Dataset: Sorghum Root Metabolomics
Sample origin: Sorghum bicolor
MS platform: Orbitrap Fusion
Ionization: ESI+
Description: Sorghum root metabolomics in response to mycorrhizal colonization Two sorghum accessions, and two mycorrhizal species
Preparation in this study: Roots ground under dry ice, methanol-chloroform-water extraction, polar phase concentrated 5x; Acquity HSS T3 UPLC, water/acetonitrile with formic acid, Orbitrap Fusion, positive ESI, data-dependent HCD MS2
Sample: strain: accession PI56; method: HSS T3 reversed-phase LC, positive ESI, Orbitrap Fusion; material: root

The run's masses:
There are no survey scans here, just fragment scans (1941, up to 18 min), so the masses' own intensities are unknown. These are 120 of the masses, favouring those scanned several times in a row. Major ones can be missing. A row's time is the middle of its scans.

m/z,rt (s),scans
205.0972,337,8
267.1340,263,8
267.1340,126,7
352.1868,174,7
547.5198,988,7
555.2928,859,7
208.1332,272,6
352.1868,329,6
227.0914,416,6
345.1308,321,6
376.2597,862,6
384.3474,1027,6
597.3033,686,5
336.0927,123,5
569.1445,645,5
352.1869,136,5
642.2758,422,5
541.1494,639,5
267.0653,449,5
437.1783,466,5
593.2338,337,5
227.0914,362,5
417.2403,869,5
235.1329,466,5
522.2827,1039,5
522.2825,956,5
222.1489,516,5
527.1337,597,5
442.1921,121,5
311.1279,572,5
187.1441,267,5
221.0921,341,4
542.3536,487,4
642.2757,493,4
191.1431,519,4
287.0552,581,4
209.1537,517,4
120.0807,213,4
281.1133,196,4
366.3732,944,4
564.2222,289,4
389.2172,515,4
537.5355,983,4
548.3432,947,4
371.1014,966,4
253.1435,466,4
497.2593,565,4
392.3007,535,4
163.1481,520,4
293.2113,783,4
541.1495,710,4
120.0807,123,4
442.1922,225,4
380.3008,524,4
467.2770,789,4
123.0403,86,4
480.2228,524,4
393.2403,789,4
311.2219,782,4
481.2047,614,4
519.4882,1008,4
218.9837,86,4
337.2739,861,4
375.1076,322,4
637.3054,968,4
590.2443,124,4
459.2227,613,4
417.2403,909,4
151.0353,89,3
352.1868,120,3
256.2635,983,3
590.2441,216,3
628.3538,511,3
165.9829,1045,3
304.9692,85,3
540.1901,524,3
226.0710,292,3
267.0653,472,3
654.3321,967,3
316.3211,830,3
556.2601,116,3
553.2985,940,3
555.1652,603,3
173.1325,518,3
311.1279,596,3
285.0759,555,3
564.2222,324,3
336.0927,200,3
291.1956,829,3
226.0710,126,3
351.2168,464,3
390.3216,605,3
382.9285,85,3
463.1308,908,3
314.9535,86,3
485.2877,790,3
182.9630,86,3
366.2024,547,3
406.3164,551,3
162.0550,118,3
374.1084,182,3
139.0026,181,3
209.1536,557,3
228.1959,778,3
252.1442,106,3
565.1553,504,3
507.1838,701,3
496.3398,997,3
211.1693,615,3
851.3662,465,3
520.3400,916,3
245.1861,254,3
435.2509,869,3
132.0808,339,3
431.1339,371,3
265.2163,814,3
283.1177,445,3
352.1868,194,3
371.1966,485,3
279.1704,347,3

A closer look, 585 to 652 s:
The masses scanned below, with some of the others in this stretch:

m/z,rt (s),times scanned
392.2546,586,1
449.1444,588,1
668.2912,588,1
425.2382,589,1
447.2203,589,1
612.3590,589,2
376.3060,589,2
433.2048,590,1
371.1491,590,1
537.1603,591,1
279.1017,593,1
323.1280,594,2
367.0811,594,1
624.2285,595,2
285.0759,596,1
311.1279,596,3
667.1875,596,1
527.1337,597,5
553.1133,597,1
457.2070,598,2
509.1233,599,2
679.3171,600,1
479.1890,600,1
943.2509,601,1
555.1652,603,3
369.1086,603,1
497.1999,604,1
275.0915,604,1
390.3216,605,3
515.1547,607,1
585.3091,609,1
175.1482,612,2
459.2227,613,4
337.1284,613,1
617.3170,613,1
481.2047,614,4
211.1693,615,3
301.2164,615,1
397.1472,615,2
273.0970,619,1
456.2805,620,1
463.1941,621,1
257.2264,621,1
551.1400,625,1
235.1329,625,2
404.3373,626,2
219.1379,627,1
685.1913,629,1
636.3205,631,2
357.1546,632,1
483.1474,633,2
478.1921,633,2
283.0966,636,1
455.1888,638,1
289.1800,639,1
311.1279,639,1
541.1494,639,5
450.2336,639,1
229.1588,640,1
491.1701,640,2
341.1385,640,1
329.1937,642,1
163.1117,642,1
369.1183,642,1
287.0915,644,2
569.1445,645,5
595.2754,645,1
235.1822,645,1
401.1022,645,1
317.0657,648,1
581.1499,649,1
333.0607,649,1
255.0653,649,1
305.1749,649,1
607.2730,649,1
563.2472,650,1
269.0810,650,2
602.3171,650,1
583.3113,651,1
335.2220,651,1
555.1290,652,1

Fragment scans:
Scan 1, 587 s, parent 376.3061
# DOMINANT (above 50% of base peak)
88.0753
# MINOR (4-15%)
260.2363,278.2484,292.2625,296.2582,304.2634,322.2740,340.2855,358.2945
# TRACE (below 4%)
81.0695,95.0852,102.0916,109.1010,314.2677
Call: C20H42NO5+; most likely C20H41NO5 as [M+H]+. No structure assigned.
Assigned peaks:
88.0753 C4H10NO+
260.2363 C18H30N+
292.2625 C19H34NO+
296.2582 C18H34NO2+
304.2634 C20H34NO+
322.2740 C20H36NO2+
358.2945 C20H40NO4+

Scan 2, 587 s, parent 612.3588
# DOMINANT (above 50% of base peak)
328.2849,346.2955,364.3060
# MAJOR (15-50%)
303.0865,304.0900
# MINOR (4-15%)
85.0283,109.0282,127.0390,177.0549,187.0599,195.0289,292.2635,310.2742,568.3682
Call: Ion formula probably C28H54NO13+.

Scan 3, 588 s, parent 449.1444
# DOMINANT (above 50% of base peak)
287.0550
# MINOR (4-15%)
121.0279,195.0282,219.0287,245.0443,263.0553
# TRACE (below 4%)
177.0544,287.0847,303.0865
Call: C22H25O10+; most likely C22H24O10 as [M+H]+. No structure assigned.
Assigned peaks:
121.0279 C7H5O2+
195.0282 C9H7O5+
219.0287 C11H7O5+
245.0443 C13H9O5+
287.0550 C15H11O6+

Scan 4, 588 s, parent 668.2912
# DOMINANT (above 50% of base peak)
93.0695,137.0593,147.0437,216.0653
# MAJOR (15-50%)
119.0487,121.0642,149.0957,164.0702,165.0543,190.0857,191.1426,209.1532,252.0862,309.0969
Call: C32H46NO14+; most likely C32H45NO14 as [M+H]+. No structure assigned.
Assigned peaks:
93.0695 C7H9+
119.0487 C8H7O+
121.0642 C8H9O+
137.0593 C8H9O2+
147.0437 C9H7O2+
149.0957 C10H13O+
164.0702 C9H10NO2+
165.0543 C9H9O3+
190.0857 C11H12NO2+
191.1426 C13H19O+
209.1532 C13H21O2+
216.0653 C12H10NO3+
252.0862 C12H14NO5+

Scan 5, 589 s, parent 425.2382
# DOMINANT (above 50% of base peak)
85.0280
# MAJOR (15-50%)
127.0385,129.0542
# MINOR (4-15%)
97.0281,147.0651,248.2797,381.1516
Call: C19H37O10+; most likely C19H36O10 as [M+H]+. No structure assigned.
Assigned peaks:
85.0280 C4H5O2+
97.0281 C5H5O2+
127.0385 C6H7O3+
129.0542 C6H9O3+
147.0651 C6H11O4+

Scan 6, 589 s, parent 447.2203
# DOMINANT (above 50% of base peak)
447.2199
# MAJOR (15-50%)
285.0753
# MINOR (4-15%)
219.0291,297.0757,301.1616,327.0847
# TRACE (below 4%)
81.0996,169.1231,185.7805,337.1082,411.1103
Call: Comes out with scan 5, and the two masses fit one molecule, C19H36O10, as [M+H]+ there and [M+Na]+ here. So this ion is probably C19H36NaO10+.

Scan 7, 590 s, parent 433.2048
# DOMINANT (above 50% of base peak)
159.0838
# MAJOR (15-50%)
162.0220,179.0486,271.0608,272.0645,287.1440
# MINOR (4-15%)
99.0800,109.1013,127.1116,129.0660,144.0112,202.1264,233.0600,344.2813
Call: Composition C18H34NaO10+; not identified further. This ion alone may not settle the call. Some main peaks are unassigned, so the spectrum may be mixed.

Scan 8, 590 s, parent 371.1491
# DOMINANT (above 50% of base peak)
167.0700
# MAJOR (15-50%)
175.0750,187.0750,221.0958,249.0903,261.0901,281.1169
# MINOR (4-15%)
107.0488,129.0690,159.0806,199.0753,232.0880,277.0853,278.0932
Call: Ion formula probably C21H23O6+.
Assigned peaks:
107.0488 C7H7O+
129.0690 C10H9+
159.0806 C11H11O+
167.0700 C9H11O3+
175.0750 C11H11O2+
187.0750 C12H11O2+
199.0753 C13H11O2+
221.0958 C16H13O+
249.0903 C17H13O2+
261.0901 C18H13O2+
277.0853 C18H13O3+
278.0932 C18H14O3+•
281.1169 C18H17O3+
Chance of each structure for C21H24O7 [M+H-H2O]+:
Simulanol, COc1cc(C2Oc3c(OC)cc(C=CCO)cc3C2CO)cc(OC)c1O (0.20)
something else (0.80)

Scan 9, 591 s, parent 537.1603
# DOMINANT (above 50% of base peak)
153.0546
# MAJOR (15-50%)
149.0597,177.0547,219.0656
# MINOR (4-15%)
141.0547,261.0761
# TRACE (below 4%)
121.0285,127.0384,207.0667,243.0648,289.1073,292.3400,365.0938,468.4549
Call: C25H29O13+; most likely C25H28O13 as [M+H]+. No structure assigned.
Assigned peaks:
141.0547 C7H9O3+
149.0597 C9H9O2+
153.0546 C8H9O3+
177.0547 C10H9O3+

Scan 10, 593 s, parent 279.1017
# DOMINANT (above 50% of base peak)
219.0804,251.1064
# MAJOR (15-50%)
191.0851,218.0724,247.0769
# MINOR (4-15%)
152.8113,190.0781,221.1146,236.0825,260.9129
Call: Composition C18H15O3+; not identified further.
Assigned peaks:
191.0851 C15H11+
218.0724 C16H10O+•
219.0804 C16H11O+
236.0825 C16H12O2+•
251.1064 C17H15O2+

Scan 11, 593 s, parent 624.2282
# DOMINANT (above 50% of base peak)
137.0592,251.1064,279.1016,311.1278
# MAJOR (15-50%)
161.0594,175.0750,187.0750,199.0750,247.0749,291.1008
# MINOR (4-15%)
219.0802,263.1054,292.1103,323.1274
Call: C29H38NO14+; most likely C29H34O14 as [M+NH4]+. No structure assigned. Likely class: 2-arylbenzofuran flavonoids.
Assigned peaks:
137.0592 C8H9O2+
161.0594 C10H9O2+
175.0750 C11H11O2+
187.0750 C12H11O2+
199.0750 C13H11O2+
219.0802 C16H11O+
247.0749 C17H11O2+
251.1064 C17H15O2+
263.1054 C18H15O2+
279.1016 C18H15O3+
291.1008 C19H15O3+
292.1103 C22H14N+
323.1274 C20H19O4+
Chance of each structure for C29H34O14 [M+NH4]+:
COc1cc(C2Oc3c(OC)cc(C=CCOC4OC(COC(=O)CC(=O)O)C(O)C(O)C4O)cc3C2CO)ccc1O (in silico) (0.10)
something else (0.90)

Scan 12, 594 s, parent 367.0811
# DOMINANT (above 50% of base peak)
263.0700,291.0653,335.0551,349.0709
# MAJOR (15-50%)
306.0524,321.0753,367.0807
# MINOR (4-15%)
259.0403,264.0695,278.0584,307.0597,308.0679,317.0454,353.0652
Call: C20H15O7+; most likely C20H14O7 as [M+H]+. No structure assigned.

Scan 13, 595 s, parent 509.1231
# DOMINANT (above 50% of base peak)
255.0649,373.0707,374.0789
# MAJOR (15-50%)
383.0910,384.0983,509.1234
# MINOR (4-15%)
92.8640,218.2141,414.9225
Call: Ion formula probably C30H21O8+. This ion alone may not settle the call.

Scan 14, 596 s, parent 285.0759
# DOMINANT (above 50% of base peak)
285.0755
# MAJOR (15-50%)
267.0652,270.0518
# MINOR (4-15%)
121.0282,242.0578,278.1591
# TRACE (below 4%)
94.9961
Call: C16H13O5+; most likely C16H12O5 as [M+H]+. No structure assigned.
Assigned peaks:
121.0282 C7H5O2+
267.0652 C16H11O4+
270.0518 C15H10O5+•
285.0755 C16H13O5+ (precursor)

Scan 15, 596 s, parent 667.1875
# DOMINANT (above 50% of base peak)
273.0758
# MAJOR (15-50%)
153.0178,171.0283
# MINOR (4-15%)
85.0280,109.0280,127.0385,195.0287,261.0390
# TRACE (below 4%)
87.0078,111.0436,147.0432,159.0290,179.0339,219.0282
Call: Tentatively 6''-O-Malonylnaringin, CC1OC(OC2C(Oc3cc(O)c4c(c3)OC(c3ccc(O)cc3)CC4=O)OC(COC(=O)CC(=O)O)C(O)C2O)C(O)C(O)C1O or a related isomer (C30H34O17, [M+H]+).
Assigned peaks:
85.0280 C4H5O2+
109.0280 C6H5O2+
127.0385 C6H7O3+
153.0178 C7H5O4+
171.0283 C7H7O5+
195.0287 C9H7O5+
261.0390 C13H9O6+
273.0758 C15H13O5+

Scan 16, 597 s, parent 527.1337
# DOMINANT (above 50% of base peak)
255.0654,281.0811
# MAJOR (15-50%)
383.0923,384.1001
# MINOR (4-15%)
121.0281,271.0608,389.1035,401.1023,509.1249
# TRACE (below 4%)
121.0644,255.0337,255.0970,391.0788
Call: Ion formula probably C30H23O9+. The call may need more than this one scan.

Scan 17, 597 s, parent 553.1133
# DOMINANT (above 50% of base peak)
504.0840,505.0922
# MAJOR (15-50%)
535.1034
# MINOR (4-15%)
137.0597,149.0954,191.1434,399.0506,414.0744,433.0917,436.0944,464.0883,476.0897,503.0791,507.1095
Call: C31H21O10+; most likely C31H20O10 as [M+H]+. No structure assigned.

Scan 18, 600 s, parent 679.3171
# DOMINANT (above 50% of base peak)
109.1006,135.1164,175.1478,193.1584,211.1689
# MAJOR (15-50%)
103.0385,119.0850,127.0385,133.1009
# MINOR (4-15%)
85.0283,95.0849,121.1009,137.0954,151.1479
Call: C31H51O16+; most likely C31H50O16 as [M+H]+. No structure assigned.
Assigned peaks:
85.0283 C4H5O2+
95.0849 C7H11+
103.0385 C4H7O3+
109.1006 C8H13+
119.0850 C9H11+
121.1009 C9H13+
127.0385 C6H7O3+
133.1009 C10H13+
135.1164 C10H15+
137.0954 C9H13O+
151.1479 C11H19+
175.1478 C13H19+
193.1584 C13H21O+
211.1689 C13H23O2+

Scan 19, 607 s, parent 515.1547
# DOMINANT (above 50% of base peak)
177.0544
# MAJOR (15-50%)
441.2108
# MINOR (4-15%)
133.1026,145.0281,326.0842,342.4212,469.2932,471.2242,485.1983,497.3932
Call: Composition C26H27O11+; not identified further.
Assigned peaks:
145.0281 C9H5O2+
177.0544 C10H9O3+

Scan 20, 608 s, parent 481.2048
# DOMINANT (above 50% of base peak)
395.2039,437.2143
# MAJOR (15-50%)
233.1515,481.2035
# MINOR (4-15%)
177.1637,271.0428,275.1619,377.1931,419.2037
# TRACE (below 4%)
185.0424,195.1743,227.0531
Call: C22H34NaO10+; most likely C22H34O10 as [M+Na]+. No structure assigned.
Assigned peaks:
177.1637 C13H21+
377.1931 C19H30NaO6+
419.2037 C21H32NaO7+
437.2143 C21H34NaO8+
481.2035 C22H34NaO10+ (precursor)
Chance of each structure for C22H34O10 [M+Na]+:
CC1=CC(=O)CC(C)(C)C1CCC(C)OC1OC(COC(=O)CC(=O)O)C(O)C(O)C1O (0.35)
something else (0.65)

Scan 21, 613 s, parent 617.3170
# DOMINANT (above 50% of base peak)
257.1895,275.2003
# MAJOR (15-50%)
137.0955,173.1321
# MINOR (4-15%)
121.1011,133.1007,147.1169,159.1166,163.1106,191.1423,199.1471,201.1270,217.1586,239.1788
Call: Composition C30H49O13+; not identified further.
Assigned peaks:
121.1011 C9H13+
133.1007 C10H13+
137.0955 C9H13O+
147.1169 C11H15+
159.1166 C12H15+
163.1106 C11H15O+
173.1321 C13H17+
191.1423 C13H19O+
199.1471 C15H19+
201.1270 C14H17O+
217.1586 C15H21O+
239.1788 C18H23+
257.1895 C18H25O+
275.2003 C18H27O2+

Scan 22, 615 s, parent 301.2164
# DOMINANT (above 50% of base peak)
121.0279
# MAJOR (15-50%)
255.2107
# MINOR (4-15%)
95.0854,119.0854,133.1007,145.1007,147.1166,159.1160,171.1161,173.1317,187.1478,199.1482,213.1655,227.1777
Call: Composition C20H29O2+; not identified further.
Assigned peaks:
95.0854 C7H11+
119.0854 C9H11+
121.0279 C7H5O2+
133.1007 C10H13+
145.1007 C11H13+
147.1166 C11H15+
159.1160 C12H15+
171.1161 C13H15+
173.1317 C13H17+
187.1478 C14H19+
199.1482 C15H19+
227.1777 C17H23+
255.2107 C19H27+

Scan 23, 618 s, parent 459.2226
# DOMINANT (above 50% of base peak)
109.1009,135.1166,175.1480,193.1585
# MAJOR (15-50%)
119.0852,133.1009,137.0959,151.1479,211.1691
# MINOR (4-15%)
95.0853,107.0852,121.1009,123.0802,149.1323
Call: Elutes with scan 20, and together they fit one molecule, C22H34O10, as [M+Na]+ there and [M+H]+ here. Tentatively CC1=CC(=O)CC(C)(C)C1CCC(C)OC1OC(COC(=O)CC(=O)O)C(O)C(O)C1O or a related isomer (C22H34O10, [M+H]+). Likely class: Fatty Acyls.
Assigned peaks:
95.0853 C7H11+
107.0852 C8H11+
109.1009 C8H13+
119.0852 C9H11+
121.1009 C9H13+
123.0802 C8H11O+
133.1009 C10H13+
135.1166 C10H15+
137.0959 C9H13O+
149.1323 C11H17+
151.1479 C11H19+
175.1480 C13H19+
193.1585 C13H21O+
211.1691 C13H23O2+

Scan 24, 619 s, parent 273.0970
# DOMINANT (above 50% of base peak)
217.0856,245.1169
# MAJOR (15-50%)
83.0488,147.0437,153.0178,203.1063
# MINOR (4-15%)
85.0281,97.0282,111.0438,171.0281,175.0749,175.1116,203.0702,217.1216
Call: Ion formula probably C12H17O7+. The call may need more than this one scan. Some main peaks are unassigned, so the spectrum may be mixed.

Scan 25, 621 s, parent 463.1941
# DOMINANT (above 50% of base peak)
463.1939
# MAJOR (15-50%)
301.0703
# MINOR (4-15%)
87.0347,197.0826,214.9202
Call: Ion formula probably C22H32NaO9+. This ion alone may not settle the call.

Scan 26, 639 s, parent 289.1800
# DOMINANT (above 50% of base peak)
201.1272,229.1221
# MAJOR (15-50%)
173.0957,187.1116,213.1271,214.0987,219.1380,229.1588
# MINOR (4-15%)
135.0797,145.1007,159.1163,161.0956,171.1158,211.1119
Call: Composition C18H25O3+; not identified further.
Assigned peaks:
135.0797 C9H11O+
145.1007 C11H13+
159.1163 C12H15+
161.0956 C11H13O+
171.1158 C13H15+
173.0957 C12H13O+
187.1116 C13H15O+
201.1272 C14H17O+
211.1119 C15H15O+
213.1271 C15H17O+
214.0987 C14H14O2+•
219.1380 C14H19O2+
229.1221 C15H17O2+
229.1588 C16H21O+
Chance of each structure for C18H24O3 [M+H]+:
CC1=C(CCC(C)O)C2=C(C)C3(CC3)C(C)(O)C(=O)C2=C1 (0.09)
CC(=O)CCC1(C)C(=O)C=CC23CC4CC(OC4(C)C2)C31 (0.08)
CC(=O)CCC1(C)C(=O)CCC2(C)c3cocc3CCC12 (0.04)
something else (0.79)

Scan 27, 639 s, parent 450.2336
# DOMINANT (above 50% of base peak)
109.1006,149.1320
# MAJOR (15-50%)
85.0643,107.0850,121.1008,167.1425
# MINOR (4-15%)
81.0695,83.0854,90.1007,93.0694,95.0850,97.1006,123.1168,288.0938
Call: C20H36NO10+; most likely C20H32O10 as [M+NH4]+. No structure assigned. A better scan would help confirm this.
Assigned peaks:
81.0695 C6H9+
83.0854 C6H11+
85.0643 C5H9O+
93.0694 C7H9+
95.0850 C7H11+
97.1006 C7H13+
107.0850 C8H11+
109.1006 C8H13+
121.1008 C9H13+
123.1168 C9H15+
149.1320 C11H17+
167.1425 C11H19O+

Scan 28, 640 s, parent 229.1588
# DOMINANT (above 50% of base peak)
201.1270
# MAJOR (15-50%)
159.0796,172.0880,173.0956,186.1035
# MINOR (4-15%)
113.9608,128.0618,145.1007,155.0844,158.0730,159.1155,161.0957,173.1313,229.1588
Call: Ion formula probably C16H21O+.
Assigned peaks:
128.0618 C10H8+•
145.1007 C11H13+
155.0844 C12H11+
159.0796 C11H11O+
159.1155 C12H15+
161.0957 C11H13O+
172.0880 C12H12O+•
173.0956 C12H13O+
173.1313 C13H17+
186.1035 C13H14O+•
201.1270 C14H17O+
229.1588 C16H21O+ (precursor)

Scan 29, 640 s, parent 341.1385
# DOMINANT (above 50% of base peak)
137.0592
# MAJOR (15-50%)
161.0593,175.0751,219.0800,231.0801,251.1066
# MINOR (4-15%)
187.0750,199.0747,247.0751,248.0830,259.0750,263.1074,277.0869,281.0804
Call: Composition C20H21O5+; not identified further.
Assigned peaks:
137.0592 C8H9O2+
161.0593 C10H9O2+
175.0751 C11H11O2+
187.0750 C12H11O2+
199.0747 C13H11O2+
219.0800 C16H11O+
231.0801 C17H11O+
247.0751 C17H11O2+
248.0830 C17H12O2+•
251.1066 C17H15O2+
259.0750 C18H11O2+
281.0804 C17H13O4+

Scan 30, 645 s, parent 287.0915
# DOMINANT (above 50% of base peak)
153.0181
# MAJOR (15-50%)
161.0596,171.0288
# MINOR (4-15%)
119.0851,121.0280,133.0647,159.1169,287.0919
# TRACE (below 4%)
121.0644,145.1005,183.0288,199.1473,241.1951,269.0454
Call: [M+H]+, C16H14O5, COc1ccc(C2CC(=O)c3c(O)cc(O)cc3O2)cc1, isosakuranetin [level 2].
Assigned peaks:
121.0644 C8H9O+
133.0647 C9H9O+
153.0181 C7H5O4+
161.0596 C10H9O2+
171.0288 C7H7O5+
287.0919 C16H15O5+ (precursor)

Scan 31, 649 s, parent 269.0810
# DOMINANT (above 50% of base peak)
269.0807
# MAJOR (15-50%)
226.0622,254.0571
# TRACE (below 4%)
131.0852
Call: C16H13O4+; most likely C16H12O4 as [M+H]+. No structure assigned.
Assigned peaks:
226.0622 C14H10O3+•
254.0571 C15H10O4+•
269.0807 C16H13O4+ (precursor)
Chance of each structure for C16H12O4 [M+H]+:
Tectochrysin, COc1cc(O)c2c(=O)cc(-c3ccccc3)oc2c1 (0.27)
something else (0.73)

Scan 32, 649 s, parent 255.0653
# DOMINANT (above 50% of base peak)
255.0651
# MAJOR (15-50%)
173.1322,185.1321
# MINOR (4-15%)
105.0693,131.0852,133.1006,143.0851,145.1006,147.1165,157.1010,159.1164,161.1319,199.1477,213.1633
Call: Unknown.

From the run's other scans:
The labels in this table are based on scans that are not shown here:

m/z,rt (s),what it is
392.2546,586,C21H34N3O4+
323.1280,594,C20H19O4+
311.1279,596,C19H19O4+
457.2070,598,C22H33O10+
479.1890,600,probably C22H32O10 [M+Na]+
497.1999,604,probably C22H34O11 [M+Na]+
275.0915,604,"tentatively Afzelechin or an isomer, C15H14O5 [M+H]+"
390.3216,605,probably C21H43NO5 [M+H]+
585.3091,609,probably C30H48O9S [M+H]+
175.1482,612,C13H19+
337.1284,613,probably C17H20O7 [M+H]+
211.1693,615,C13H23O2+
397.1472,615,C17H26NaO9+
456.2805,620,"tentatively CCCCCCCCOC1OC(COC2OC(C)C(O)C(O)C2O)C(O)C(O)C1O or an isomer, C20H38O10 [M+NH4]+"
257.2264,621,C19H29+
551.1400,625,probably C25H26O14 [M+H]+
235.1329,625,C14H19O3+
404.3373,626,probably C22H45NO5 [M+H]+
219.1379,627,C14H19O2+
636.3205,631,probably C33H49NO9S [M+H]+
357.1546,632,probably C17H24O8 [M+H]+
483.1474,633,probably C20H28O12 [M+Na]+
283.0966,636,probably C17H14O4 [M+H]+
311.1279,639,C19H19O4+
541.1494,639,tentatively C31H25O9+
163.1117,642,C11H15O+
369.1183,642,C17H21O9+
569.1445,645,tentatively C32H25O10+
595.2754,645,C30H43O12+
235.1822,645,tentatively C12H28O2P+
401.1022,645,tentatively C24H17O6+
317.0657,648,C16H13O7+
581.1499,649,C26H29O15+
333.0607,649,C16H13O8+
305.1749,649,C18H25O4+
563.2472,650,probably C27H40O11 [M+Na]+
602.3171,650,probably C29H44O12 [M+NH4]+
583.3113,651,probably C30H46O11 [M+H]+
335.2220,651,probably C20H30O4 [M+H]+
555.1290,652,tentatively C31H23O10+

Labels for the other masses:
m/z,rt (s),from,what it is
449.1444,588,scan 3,probably C22H24O10 [M+H]+
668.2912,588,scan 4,probably C32H45NO14 [M+H]+
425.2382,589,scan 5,probably C19H36O10 [M+H]+
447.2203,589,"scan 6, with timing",probably [M+Na]+ of the molecule that gives 425.2382 (C19H36O10)
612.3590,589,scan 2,tentatively C28H54NO13+
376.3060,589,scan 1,probably C20H41NO5 [M+H]+
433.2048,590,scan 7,probably C18H34NaO10+ (the spectrum may be mixed)
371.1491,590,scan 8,tentatively C21H23O6+
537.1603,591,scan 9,probably C25H28O13 [M+H]+
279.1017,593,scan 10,C18H15O3+
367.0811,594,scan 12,probably C20H14O7 [M+H]+
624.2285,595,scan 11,probably C29H34O14 [M+NH4]+
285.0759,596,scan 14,probably C16H12O5 [M+H]+
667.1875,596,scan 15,"tentatively 6''-O-Malonylnaringin or an isomer, C30H34O17 [M+H]+"
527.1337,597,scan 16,tentatively C30H23O9+
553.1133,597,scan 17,probably C31H20O10 [M+H]+
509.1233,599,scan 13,tentatively C30H21O8+
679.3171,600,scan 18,probably C31H50O16 [M+H]+
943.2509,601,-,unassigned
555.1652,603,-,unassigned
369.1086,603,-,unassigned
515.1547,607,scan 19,C26H27O11+
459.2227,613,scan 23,"tentatively CC1=CC(=O)CC(C)(C)C1CCC(C)OC1OC(COC(=O)CC(=O)O)C(O)C(O)C1O or an isomer, C22H34O10 [M+H]+"
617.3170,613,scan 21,C30H49O13+
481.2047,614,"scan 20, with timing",probably [M+Na]+ of the molecule that gives 459.2227 (C22H34O10)
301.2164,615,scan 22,C20H29O2+
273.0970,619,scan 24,tentatively C12H17O7+ (the spectrum may be mixed)
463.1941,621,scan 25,tentatively C22H32NaO9+
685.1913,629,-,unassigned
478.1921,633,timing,probably [M+NH4]+ of the molecule that gives 483.1474 (C20H28O12)
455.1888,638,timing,probably [M+Na]+ of the molecule that gives 450.2336 (C20H32O10)
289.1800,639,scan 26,C18H25O3+
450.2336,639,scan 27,probably C20H32O10 [M+NH4]+
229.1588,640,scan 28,tentatively C16H21O+
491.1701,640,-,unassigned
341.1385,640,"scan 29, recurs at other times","C20H21O5+ (perhaps background, or a peak's tail)"
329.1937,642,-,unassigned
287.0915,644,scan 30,"putatively isosakuranetin, C16H14O5 [M+H]+"
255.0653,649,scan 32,unassigned
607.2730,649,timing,probably [M+Na]+ of the molecule that gives 602.3171 (C29H44O12)
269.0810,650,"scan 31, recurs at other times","probably C16H12O4 [M+H]+ (perhaps background, or a peak's tail)"

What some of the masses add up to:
- At 589 s, 2 masses probably come from one molecule, C19H36O10: 425.2382 [M+H]+ and 447.2203 [M+Na]+.
- At 613 s, 2 masses probably come from one molecule, tentatively CC1=CC(=O)CC(C)(C)C1CCC(C)OC1OC(COC(=O)CC(=O)O)C(O)C(O)C1O or an isomer (C22H34O10): 459.2227 [M+H]+ and 481.2047 [M+Na]+.
- At 633 s, 2 masses probably come from one molecule, C20H28O12: 483.1474 [M+Na]+ and 478.1921 [M+NH4]+.
- At 639 s, 2 masses probably come from one molecule, C20H32O10: 450.2336 [M+NH4]+ and 455.1888 [M+Na]+.
- At 650 s, 2 masses probably come from one molecule, C29H44O12: 602.3171 [M+NH4]+ and 607.2730 [M+Na]+.